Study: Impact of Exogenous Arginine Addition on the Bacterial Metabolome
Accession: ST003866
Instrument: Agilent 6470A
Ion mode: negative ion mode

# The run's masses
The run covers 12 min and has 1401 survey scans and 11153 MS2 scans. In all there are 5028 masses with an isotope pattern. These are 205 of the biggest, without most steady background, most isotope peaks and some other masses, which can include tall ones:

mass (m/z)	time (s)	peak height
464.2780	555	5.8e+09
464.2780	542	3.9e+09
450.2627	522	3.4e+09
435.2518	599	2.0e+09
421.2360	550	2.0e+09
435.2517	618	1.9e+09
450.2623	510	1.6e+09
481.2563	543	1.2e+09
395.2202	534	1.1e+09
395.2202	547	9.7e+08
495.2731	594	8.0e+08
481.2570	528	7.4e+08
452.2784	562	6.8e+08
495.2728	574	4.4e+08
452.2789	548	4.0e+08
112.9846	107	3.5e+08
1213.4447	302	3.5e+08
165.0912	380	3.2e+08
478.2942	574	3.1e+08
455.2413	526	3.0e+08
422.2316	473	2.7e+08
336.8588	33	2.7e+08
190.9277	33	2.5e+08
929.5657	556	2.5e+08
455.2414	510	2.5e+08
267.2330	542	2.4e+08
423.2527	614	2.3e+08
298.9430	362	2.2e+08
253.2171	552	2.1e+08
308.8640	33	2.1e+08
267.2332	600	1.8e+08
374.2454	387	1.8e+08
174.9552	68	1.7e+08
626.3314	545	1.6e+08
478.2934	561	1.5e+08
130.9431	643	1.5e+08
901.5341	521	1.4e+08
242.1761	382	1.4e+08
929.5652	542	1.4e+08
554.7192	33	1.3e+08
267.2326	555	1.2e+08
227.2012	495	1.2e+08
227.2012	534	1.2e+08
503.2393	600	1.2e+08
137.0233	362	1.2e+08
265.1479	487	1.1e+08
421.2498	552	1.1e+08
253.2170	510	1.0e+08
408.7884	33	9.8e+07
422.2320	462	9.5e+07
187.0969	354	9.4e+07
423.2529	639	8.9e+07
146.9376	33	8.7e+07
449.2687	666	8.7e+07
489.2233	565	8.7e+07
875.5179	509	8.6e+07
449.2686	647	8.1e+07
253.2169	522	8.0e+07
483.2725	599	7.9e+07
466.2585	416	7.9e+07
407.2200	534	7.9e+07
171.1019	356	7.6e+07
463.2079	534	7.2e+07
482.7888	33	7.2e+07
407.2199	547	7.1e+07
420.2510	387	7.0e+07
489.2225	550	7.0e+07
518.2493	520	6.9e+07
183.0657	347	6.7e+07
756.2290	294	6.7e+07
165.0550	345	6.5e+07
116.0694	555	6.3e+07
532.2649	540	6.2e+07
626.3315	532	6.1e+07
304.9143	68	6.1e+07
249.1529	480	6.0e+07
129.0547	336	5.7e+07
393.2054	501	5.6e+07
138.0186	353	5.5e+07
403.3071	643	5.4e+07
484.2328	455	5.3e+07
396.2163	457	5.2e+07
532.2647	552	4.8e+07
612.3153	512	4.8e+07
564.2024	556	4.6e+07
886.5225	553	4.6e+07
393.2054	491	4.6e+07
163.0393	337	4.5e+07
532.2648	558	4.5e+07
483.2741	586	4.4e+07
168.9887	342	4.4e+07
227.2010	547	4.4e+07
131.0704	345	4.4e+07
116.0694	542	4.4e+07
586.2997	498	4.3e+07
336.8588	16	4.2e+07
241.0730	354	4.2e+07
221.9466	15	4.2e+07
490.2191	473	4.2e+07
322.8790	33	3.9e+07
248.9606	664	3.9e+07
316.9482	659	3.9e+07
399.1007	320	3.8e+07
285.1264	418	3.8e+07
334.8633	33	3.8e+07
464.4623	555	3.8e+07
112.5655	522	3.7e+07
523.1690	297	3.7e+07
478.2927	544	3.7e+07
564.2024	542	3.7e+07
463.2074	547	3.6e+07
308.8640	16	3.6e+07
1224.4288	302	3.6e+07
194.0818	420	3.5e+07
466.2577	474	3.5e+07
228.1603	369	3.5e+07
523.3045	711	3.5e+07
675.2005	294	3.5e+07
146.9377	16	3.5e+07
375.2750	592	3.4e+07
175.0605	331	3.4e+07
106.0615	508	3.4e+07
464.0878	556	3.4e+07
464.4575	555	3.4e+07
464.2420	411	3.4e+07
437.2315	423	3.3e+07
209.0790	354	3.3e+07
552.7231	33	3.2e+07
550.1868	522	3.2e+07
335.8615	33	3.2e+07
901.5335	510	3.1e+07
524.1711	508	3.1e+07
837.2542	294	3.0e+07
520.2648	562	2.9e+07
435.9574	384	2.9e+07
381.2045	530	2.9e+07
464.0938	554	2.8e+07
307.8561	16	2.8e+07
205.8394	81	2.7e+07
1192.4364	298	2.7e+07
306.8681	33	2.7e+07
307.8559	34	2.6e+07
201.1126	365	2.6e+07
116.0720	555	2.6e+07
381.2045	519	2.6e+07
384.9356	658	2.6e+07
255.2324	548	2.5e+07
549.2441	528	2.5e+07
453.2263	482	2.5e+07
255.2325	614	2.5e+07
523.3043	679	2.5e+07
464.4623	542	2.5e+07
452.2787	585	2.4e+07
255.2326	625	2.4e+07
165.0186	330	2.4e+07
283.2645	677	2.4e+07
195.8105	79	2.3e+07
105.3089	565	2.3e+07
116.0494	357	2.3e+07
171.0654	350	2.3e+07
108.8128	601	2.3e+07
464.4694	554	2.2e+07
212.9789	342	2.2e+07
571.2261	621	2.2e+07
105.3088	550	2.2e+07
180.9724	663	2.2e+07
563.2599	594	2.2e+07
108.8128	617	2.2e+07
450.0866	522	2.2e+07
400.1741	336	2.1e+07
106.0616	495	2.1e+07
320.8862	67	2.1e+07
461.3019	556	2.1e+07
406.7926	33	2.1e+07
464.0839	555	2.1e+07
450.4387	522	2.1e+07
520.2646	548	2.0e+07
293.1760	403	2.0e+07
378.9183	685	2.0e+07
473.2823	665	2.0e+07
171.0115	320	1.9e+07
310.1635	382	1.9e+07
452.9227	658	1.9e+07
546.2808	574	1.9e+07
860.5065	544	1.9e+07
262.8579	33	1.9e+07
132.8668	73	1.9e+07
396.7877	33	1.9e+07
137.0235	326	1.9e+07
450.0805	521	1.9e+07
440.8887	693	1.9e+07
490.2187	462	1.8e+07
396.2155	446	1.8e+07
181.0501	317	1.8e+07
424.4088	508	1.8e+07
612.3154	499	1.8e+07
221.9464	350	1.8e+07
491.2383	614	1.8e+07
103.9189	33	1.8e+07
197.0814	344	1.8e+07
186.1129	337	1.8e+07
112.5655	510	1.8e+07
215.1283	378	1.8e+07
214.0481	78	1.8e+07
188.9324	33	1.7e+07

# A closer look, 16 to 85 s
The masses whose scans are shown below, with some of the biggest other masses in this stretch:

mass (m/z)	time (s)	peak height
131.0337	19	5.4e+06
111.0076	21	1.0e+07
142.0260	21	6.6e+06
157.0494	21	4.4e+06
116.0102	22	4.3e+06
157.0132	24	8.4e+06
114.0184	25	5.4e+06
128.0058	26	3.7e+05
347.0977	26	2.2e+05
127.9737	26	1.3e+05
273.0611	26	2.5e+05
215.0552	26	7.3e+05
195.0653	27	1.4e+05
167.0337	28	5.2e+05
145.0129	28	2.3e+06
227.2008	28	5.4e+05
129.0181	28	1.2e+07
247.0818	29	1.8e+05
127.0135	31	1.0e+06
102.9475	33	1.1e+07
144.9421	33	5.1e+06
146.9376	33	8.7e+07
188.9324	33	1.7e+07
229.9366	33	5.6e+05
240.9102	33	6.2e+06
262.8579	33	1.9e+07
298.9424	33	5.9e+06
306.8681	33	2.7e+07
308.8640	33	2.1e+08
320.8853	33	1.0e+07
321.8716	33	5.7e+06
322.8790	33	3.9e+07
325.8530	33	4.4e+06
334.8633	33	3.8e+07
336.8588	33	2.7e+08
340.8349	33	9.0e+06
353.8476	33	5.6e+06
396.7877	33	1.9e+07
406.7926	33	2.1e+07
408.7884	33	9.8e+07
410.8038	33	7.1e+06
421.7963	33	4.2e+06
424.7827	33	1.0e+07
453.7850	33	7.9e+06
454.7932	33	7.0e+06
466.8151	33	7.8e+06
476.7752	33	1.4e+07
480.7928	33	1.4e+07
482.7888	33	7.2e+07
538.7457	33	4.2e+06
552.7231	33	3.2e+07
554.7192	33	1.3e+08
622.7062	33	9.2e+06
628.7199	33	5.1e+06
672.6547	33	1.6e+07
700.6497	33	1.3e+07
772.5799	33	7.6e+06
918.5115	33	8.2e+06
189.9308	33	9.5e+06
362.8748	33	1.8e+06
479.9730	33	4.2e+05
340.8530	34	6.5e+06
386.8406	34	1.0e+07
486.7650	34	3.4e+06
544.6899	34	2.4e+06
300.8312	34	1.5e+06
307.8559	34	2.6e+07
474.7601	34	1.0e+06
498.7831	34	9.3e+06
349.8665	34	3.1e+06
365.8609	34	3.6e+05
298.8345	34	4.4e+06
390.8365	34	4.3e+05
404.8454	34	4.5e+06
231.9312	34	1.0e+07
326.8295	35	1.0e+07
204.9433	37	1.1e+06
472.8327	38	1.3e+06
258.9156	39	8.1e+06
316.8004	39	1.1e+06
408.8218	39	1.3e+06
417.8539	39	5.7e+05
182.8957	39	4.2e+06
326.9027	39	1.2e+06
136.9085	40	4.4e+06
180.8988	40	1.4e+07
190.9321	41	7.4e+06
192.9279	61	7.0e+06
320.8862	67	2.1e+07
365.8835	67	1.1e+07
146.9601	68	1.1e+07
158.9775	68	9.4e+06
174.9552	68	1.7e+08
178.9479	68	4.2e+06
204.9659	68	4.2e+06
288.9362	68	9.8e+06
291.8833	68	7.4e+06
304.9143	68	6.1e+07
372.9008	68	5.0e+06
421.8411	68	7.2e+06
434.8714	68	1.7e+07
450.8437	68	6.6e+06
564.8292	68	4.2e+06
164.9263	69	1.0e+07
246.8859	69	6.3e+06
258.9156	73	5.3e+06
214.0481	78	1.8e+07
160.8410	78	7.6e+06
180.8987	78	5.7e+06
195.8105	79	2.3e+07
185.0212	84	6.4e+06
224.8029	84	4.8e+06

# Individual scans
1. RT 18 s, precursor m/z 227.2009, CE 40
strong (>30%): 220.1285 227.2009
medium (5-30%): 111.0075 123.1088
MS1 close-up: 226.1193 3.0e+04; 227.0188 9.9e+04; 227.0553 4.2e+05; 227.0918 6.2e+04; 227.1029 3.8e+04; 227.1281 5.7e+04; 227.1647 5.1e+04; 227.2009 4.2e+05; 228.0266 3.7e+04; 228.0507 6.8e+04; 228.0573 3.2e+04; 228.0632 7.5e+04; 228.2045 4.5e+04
Tentative composition C14H27O2-. This scan alone may not settle the call. The spectrum may be mixed.

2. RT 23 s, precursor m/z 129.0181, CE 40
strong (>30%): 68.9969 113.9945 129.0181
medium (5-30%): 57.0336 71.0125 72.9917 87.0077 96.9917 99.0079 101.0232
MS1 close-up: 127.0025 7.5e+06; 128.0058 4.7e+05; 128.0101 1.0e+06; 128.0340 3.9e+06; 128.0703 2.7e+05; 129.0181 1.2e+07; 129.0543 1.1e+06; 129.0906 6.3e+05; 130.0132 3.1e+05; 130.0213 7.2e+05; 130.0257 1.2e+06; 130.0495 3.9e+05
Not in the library, but it fragments like ascorbic acid (OCC(O)c1oc(O)c(O)c1O) offset by -46.0055 = -CH2O2. (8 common, 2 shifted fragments) Likely C5H6O4, observed as [M-H]-. The link is tentative.
Peaks: 129.0181 precursor; 101.0232 C4H5O3- loss of CO; 99.0079 C4H3O3- loss of CH2O; 96.9917 C4HO3- loss of CH4O; 87.0077 C3H3O3- loss of C2H2O; 72.9917 C2HO3- loss of C3H4O; 71.0125 C3H3O2- loss of C2H2O2; 68.9969 C3HO2- loss of C2H4O2; 57.0336 C3H5O- loss of C2O3

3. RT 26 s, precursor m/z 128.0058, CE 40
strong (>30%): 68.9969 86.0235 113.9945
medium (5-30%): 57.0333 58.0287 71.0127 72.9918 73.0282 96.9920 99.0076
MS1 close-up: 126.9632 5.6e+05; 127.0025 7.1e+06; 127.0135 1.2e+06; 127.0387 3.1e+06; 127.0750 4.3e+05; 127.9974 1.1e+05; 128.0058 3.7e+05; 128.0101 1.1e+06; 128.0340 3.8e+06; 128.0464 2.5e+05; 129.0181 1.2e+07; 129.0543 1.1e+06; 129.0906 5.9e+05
Tentative composition C5H3O4-. What was isolated is the M+1 isotope of that ion. The spectrum may be mixed.

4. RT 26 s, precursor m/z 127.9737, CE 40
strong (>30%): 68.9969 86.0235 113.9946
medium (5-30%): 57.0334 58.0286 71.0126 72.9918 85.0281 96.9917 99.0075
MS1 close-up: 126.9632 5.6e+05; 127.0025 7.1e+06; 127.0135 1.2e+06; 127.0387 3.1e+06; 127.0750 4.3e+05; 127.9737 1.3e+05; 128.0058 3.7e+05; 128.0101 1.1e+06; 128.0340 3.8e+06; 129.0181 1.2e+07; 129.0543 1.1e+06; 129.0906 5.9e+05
Unassigned. The spectrum may be mixed.

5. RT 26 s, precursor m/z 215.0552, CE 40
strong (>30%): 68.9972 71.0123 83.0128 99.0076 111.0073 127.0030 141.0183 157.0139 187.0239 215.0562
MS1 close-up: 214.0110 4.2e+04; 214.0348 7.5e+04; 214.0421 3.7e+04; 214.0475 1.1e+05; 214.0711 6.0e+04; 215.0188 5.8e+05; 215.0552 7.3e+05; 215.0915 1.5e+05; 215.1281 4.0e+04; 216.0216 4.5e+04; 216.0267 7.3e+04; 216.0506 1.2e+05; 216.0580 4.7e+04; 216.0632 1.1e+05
The ion is C9H11O6-.
Peaks: 215.0562 precursor; 187.0239 C7H7O6- loss of C2H4; 157.0139 C6H5O5- loss of C3H6O; 141.0183 C6H5O4- loss of C3H6O2; 127.0030 C5H3O4- loss of C4H8O2; 111.0073 C5H3O3- loss of C4H8O3; 99.0076 C4H3O3- loss of C5H8O3; 83.0128 C4H3O2- loss of C5H8O4; 71.0123 C3H3O2- loss of C6H8O4; 68.9972 C3HO2- loss of C6H10O4

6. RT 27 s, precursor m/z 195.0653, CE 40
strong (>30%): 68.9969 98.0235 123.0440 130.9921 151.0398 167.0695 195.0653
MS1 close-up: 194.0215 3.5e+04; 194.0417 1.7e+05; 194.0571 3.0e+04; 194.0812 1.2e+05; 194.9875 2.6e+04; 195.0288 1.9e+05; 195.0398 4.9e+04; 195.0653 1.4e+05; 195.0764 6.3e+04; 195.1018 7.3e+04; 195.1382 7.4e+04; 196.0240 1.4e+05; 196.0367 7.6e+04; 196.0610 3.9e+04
Tentative composition C10H11O4-. This scan alone may not settle the call. The spectrum may be mixed.
Peaks: 195.0653 precursor; 167.0695 C9H11O3- loss of CO; 151.0398 C8H7O3- loss of C2H4O; 123.0440 C7H7O2- loss of C3H4O2; 68.9969 C3HO2- loss of C7H10O2

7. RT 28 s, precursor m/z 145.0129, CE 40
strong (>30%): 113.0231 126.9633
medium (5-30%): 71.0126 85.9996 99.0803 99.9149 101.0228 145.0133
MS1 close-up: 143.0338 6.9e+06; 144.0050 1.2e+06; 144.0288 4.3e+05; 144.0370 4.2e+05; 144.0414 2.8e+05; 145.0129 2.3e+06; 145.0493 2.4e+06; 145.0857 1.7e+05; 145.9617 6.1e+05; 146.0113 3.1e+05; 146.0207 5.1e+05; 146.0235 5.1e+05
Tentative composition C5H5O5-. The spectrum may be mixed.

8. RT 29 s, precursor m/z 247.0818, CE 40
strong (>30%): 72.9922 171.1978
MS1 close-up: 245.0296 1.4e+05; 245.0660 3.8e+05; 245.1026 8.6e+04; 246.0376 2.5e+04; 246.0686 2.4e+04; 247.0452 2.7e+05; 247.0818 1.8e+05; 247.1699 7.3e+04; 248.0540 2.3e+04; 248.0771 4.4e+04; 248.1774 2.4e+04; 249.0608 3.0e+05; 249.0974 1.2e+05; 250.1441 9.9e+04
The ion is C10H15O7-. This scan alone may not settle the call. The spectrum may be mixed.
Peaks: 72.9922 C2HO3- loss of C8H14O4

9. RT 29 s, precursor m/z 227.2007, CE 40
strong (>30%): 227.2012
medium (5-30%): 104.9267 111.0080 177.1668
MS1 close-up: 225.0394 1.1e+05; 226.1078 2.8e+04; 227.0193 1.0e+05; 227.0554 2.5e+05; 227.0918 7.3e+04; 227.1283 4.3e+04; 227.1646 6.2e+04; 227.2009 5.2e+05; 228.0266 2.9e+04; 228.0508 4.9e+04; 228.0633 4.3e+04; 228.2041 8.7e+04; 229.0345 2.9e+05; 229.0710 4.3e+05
Tentative composition C14H27O2-. This scan alone may not settle the call. The spectrum may be mixed.

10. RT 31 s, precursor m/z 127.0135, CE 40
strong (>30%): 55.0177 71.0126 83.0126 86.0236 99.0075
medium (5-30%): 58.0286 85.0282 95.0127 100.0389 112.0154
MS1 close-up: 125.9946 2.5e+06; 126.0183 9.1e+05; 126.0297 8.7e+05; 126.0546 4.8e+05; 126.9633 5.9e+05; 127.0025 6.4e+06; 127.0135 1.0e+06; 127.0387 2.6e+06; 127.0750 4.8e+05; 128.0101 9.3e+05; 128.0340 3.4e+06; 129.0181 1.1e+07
Unknown. The spectrum may be mixed.

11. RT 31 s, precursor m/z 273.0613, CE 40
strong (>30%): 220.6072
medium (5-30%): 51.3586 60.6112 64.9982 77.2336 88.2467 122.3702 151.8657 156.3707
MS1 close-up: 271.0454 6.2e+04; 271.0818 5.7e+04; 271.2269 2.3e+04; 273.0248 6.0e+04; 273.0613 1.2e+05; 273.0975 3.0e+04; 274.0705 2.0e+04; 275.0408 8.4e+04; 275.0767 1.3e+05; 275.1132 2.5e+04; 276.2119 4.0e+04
Tentative composition C11H13O8-. Another ion of the same compound would help confirm this. Much of the strong signal is not assigned to this ion.

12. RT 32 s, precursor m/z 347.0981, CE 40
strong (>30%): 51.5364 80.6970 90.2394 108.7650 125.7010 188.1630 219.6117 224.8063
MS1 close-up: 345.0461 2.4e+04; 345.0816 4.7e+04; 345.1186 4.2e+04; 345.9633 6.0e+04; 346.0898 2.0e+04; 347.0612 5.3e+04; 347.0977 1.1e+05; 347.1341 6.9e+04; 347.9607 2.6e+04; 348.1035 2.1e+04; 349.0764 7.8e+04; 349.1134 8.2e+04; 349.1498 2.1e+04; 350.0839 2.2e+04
Tentative composition C14H19O10-. This scan alone may not settle the call. Much of the strong signal is not assigned to this ion. The spectrum may be mixed.

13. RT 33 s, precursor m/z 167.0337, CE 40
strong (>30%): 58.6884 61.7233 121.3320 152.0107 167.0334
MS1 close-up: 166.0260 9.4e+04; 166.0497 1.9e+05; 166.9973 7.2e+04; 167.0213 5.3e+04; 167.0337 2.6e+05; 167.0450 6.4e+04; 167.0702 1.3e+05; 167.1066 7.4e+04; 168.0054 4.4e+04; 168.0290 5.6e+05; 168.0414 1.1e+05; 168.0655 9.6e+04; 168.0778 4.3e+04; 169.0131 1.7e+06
Tentative composition C8H7O4-. This scan alone may not settle the call. Much of the strong signal is not assigned to this ion. The spectrum may be mixed.

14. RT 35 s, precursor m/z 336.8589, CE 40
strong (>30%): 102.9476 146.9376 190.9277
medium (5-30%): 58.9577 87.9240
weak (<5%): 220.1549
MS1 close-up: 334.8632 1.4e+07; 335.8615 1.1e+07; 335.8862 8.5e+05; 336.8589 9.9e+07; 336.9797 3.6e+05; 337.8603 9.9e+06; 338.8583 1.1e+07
Reads as inorganic or metal-containing ion.

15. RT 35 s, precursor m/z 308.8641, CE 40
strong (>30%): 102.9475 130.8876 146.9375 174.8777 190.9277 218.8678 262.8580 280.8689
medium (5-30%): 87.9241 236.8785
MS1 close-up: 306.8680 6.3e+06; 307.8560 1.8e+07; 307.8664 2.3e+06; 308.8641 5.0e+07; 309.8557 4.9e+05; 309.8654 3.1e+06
Reads as inorganic or metal-containing ion.

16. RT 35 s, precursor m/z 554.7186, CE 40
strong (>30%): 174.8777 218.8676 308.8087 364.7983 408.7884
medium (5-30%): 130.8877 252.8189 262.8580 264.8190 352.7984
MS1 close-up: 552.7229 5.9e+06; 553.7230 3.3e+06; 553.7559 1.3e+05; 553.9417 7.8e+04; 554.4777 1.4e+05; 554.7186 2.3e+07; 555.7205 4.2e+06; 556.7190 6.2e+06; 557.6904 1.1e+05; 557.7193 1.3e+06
Reads as inorganic or metal-containing ion.

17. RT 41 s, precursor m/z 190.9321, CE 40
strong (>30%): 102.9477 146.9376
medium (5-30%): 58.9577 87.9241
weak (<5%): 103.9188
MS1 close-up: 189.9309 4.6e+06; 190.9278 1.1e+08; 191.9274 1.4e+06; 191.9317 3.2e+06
Reads as inorganic or metal-containing ion. The spectrum may be mixed.

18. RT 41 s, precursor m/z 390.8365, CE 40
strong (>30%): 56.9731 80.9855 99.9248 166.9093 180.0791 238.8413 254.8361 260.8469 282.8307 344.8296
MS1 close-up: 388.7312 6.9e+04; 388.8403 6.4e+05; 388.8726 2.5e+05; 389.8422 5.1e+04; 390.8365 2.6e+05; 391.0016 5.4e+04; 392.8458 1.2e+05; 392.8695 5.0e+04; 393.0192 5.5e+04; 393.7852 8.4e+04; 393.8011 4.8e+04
Reads as inorganic or metal-containing ion.

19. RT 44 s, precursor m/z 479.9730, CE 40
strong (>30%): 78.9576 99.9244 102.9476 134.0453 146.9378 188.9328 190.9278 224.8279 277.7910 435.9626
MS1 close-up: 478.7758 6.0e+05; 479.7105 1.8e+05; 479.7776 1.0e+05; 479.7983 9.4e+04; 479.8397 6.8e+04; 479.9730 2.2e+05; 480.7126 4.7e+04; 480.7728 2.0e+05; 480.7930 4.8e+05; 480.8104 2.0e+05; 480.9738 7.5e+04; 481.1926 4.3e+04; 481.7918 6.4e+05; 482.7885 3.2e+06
Reads as inorganic or metal-containing ion. The spectrum may be mixed.

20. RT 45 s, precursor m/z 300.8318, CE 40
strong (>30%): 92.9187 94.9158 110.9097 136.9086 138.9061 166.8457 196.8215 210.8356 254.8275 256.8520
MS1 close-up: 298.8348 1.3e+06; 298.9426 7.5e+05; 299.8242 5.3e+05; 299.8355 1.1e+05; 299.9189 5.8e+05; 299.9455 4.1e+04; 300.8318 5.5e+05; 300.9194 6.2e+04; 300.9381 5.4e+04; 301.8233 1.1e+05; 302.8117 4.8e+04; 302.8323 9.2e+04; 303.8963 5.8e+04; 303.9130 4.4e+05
Reads as inorganic or metal-containing ion.

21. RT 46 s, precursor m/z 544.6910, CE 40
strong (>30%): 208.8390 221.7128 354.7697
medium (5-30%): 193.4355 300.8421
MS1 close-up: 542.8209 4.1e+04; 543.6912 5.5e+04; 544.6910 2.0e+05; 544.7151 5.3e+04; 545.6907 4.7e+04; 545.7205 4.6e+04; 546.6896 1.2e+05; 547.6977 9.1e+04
Reads as inorganic or metal-containing ion. This scan alone may not settle the call.

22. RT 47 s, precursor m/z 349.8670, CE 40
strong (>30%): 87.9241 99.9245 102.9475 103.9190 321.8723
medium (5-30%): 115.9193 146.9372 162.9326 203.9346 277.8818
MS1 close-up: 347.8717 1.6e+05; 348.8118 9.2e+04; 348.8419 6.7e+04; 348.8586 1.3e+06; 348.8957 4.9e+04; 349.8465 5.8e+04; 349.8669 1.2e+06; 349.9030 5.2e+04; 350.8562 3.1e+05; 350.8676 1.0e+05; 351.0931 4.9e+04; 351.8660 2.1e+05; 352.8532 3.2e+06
Reads as inorganic or metal-containing ion.

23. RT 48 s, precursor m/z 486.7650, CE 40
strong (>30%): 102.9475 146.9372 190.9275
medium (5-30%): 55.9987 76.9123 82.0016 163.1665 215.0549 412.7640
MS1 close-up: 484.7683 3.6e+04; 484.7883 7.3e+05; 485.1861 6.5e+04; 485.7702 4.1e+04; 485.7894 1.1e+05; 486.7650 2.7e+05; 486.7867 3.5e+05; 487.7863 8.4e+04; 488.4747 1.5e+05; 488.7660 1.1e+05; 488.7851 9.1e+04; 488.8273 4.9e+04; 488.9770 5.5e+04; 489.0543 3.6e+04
Reads as inorganic or metal-containing ion. The spectrum may be mixed.

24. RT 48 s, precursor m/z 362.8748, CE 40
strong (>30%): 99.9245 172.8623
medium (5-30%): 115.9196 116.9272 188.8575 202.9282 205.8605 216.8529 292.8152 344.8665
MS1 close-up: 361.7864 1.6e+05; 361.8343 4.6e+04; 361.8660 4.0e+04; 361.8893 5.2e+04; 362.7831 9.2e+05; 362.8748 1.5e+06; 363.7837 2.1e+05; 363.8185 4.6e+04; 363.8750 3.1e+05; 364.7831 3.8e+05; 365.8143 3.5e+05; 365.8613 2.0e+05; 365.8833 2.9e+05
Reads as inorganic or metal-containing ion.

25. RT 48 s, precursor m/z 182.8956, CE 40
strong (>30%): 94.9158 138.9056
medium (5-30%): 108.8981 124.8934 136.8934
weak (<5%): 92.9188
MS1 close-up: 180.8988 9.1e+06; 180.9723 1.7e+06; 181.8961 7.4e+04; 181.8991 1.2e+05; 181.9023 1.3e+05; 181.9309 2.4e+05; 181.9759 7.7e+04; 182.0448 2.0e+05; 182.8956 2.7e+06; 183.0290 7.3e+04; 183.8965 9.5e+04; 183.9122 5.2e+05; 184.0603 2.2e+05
Reads as inorganic or metal-containing ion.

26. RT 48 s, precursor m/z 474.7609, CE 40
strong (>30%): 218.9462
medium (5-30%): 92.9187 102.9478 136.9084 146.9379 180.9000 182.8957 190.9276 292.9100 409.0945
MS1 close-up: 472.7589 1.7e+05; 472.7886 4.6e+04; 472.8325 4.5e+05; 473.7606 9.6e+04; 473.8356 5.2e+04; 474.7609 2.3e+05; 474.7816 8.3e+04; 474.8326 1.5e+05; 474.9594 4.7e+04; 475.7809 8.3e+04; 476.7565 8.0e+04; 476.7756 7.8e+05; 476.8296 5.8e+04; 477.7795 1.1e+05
Reads as inorganic or metal-containing ion. The spectrum may be mixed.

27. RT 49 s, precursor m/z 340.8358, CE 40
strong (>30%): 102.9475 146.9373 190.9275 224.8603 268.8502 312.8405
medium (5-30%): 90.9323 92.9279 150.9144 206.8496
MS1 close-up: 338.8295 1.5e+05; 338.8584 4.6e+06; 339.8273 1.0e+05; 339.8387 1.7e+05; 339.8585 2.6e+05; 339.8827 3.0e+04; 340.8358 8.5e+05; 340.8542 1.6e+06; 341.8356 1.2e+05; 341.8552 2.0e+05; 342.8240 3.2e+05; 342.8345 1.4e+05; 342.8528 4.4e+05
Reads as inorganic or metal-containing ion. The spectrum may be mixed.

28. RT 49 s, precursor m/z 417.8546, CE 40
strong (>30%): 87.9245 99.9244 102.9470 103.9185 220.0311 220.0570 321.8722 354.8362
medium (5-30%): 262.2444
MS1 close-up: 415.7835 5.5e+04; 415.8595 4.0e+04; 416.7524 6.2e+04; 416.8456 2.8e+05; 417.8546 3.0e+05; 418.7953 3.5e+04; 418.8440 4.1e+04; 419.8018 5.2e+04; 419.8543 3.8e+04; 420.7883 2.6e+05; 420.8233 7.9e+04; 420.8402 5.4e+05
Reads as inorganic or metal-containing ion.

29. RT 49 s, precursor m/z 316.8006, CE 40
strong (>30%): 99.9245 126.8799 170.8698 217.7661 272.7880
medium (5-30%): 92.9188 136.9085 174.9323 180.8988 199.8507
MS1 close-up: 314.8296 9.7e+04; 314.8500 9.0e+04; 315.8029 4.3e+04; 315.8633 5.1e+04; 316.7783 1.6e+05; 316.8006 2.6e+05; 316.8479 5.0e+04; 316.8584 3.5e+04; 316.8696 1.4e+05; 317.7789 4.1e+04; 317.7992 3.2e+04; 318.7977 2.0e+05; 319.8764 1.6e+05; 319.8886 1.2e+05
Reads as inorganic or metal-containing ion. The spectrum may be mixed.

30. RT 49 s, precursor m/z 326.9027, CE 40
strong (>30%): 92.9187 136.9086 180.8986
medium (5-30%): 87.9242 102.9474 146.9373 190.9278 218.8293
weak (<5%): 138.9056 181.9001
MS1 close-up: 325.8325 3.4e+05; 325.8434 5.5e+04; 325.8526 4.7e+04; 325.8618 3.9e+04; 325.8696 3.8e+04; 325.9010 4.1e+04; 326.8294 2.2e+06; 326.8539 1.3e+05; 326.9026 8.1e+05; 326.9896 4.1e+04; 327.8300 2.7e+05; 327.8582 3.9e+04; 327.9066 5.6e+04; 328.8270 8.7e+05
Reads as inorganic or metal-containing ion. The spectrum may be mixed.

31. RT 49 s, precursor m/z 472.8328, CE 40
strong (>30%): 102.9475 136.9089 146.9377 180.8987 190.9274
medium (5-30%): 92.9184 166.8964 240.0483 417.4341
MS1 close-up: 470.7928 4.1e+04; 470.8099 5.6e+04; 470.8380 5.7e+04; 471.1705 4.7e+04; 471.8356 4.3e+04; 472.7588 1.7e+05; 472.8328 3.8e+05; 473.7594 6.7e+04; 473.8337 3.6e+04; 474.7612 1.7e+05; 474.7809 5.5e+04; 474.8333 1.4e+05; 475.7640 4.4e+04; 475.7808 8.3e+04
Reads as inorganic or metal-containing ion.

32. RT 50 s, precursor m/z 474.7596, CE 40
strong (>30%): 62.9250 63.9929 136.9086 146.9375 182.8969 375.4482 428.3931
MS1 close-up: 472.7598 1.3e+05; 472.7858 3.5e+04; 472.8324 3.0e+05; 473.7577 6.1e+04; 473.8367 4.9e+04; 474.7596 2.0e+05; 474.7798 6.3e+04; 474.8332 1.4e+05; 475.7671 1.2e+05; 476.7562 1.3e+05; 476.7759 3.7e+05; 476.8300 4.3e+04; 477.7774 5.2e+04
Reads as inorganic or metal-containing ion. The spectrum may be mixed.

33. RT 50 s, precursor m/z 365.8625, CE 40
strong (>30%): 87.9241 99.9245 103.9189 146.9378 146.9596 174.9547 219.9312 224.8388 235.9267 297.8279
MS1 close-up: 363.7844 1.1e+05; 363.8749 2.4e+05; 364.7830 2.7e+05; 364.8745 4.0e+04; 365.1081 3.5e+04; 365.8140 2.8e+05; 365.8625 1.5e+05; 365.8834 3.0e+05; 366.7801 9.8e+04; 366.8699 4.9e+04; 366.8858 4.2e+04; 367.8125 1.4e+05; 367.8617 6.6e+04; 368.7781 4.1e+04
Reads as inorganic or metal-containing ion. The spectrum may be mixed.

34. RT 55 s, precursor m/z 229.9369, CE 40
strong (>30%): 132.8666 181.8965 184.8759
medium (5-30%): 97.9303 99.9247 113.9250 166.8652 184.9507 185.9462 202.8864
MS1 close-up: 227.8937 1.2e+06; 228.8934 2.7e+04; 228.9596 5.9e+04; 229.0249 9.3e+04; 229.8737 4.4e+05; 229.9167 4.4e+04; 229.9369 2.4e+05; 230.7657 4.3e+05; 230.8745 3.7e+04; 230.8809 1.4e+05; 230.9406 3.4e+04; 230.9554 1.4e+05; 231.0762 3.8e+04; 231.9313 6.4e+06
Reads as inorganic or metal-containing ion. The spectrum may be mixed.

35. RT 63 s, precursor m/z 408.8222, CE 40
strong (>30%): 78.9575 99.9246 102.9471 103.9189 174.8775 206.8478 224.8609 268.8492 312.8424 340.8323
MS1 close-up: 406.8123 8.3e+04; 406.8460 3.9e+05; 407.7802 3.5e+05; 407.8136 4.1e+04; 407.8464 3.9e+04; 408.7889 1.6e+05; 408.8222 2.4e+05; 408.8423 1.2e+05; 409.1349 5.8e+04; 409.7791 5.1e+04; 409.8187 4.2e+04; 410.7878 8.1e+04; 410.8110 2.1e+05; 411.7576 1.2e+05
Reads as inorganic or metal-containing ion. The spectrum may be mixed.

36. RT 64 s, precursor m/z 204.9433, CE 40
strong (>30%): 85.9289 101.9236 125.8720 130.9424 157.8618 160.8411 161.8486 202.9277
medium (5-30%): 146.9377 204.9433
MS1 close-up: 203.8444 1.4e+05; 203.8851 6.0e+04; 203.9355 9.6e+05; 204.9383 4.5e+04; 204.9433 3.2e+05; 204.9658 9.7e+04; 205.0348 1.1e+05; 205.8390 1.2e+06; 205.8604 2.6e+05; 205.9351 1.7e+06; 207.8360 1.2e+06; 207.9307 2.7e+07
Reads as inorganic or metal-containing ion. The spectrum may be mixed.

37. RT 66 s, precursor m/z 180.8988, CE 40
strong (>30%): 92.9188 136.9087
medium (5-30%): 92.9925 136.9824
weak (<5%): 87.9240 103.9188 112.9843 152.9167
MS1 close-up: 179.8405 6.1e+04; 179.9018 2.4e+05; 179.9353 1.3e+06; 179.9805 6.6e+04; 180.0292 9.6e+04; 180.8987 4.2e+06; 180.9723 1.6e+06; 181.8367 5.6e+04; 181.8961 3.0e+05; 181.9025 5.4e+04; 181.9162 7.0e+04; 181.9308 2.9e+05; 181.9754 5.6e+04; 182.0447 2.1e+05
Reads as inorganic or metal-containing ion.

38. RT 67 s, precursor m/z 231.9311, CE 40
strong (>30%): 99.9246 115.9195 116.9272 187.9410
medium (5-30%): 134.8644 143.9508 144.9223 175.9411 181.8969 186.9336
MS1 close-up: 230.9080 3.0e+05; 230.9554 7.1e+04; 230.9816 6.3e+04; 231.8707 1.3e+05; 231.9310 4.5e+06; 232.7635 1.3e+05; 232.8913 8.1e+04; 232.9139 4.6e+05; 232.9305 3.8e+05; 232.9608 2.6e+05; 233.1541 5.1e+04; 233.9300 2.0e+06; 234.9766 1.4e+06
Reads as inorganic or metal-containing ion.

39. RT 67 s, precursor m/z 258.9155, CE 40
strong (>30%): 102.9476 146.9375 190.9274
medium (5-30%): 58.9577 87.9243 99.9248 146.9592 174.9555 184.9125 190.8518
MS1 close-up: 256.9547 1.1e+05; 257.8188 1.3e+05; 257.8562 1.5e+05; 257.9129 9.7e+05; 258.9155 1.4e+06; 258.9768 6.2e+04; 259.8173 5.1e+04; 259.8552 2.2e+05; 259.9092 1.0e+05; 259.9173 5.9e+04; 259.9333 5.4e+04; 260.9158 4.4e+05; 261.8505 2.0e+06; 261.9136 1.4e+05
Reads as inorganic or metal-containing ion.

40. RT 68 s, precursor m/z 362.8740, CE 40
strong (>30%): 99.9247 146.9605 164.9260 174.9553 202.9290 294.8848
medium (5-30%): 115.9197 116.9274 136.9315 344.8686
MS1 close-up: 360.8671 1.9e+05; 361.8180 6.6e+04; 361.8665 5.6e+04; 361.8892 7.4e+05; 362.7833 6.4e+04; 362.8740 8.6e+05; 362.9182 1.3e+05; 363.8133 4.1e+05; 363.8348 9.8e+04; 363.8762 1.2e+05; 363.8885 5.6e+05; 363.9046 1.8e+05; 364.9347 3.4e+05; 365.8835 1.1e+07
Reads as inorganic or metal-containing ion. This scan alone may not settle the call.

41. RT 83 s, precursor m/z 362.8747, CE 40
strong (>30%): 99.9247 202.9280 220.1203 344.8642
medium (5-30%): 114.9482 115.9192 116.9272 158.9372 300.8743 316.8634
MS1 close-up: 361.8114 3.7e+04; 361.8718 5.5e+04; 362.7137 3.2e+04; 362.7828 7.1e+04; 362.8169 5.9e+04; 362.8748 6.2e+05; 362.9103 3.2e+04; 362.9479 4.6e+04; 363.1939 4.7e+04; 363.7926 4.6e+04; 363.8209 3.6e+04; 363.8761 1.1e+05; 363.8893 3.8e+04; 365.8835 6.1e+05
Reads as inorganic or metal-containing ion.

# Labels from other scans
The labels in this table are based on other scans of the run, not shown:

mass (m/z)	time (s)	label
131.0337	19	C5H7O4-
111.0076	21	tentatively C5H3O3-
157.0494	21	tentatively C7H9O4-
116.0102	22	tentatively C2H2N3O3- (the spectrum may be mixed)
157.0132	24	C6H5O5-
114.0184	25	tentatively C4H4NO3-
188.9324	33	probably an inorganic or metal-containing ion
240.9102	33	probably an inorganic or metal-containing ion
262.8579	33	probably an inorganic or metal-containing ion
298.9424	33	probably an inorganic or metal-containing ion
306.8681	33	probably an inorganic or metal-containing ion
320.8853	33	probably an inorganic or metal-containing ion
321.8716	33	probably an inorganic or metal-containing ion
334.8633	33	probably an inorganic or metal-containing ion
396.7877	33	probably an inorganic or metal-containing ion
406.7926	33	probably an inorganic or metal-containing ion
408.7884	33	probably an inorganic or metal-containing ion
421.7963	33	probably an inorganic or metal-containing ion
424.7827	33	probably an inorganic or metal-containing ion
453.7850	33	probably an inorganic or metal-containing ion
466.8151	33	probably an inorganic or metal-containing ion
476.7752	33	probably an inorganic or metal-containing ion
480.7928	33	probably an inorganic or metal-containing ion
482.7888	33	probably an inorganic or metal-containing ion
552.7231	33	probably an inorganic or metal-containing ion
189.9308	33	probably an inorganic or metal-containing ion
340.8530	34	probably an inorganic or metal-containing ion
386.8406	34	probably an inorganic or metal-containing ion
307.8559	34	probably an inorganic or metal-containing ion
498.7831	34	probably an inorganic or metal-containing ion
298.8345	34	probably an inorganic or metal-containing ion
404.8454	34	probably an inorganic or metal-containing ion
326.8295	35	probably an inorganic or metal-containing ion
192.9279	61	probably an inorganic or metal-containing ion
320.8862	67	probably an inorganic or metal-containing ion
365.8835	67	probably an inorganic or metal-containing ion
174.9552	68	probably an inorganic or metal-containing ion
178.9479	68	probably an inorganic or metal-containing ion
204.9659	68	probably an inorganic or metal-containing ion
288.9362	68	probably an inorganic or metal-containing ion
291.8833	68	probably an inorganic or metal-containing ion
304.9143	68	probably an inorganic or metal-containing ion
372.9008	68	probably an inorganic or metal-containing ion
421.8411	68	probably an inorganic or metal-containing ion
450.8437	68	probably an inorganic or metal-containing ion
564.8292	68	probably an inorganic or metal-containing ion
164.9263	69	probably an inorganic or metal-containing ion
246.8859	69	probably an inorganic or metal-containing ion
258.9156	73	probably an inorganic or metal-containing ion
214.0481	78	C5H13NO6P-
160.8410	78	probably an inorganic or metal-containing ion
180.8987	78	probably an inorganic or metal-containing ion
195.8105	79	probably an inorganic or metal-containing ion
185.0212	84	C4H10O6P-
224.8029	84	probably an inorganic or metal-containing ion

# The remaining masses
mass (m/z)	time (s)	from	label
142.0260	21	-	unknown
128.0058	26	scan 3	perhaps an isotope peak of C5H3O4-
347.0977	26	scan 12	tentatively C14H19O10- (the spectrum may be mixed)
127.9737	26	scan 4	unknown
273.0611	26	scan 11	tentatively C11H13O8- (the spectrum may be mixed)
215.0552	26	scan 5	C9H11O6-
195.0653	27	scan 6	tentatively C10H11O4- (the spectrum may be mixed)
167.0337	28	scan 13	tentatively C8H7O4- (the spectrum may be mixed)
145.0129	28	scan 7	tentatively C5H5O5- (the spectrum may be mixed)
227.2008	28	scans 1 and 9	tentatively C14H27O2- (the spectrum may be mixed)
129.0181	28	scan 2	probably C5H6O4 [M-H]-
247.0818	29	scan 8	probably C10H15O7- (the spectrum may be mixed)
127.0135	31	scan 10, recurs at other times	unknown (perhaps background, or a peak's tail)
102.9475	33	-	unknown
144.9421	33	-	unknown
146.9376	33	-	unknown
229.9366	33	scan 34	probably an inorganic or metal-containing ion
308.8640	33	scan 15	probably an inorganic or metal-containing ion
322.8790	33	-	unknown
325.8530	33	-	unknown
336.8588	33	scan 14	probably an inorganic or metal-containing ion
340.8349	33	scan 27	probably an inorganic or metal-containing ion
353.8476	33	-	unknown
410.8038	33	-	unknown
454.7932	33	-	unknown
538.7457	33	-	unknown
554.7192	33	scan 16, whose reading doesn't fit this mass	unknown
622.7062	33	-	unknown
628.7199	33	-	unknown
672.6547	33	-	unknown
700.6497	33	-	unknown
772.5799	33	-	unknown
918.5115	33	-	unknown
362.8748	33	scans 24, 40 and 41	probably an inorganic or metal-containing ion
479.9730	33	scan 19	probably an inorganic or metal-containing ion
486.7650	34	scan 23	probably an inorganic or metal-containing ion
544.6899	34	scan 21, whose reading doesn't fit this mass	unknown
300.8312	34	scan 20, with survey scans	probably an isotope peak of 298.8345
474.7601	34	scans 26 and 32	probably an inorganic or metal-containing ion
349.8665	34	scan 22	probably an inorganic or metal-containing ion
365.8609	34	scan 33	probably an inorganic or metal-containing ion
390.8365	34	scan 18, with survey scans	probably an isotope peak of 388.8406
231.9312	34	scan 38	probably an inorganic or metal-containing ion
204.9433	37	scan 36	probably an inorganic or metal-containing ion
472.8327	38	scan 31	probably an inorganic or metal-containing ion
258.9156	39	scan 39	probably an inorganic or metal-containing ion
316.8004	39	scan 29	probably an inorganic or metal-containing ion
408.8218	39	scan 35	probably an inorganic or metal-containing ion
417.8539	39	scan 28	probably an inorganic or metal-containing ion
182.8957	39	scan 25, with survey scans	probably an isotope peak of 180.8988
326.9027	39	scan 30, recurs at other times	probably an inorganic or metal-containing ion (perhaps background, or a peak's tail)
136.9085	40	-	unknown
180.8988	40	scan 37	probably an inorganic or metal-containing ion
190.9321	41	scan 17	probably an inorganic or metal-containing ion
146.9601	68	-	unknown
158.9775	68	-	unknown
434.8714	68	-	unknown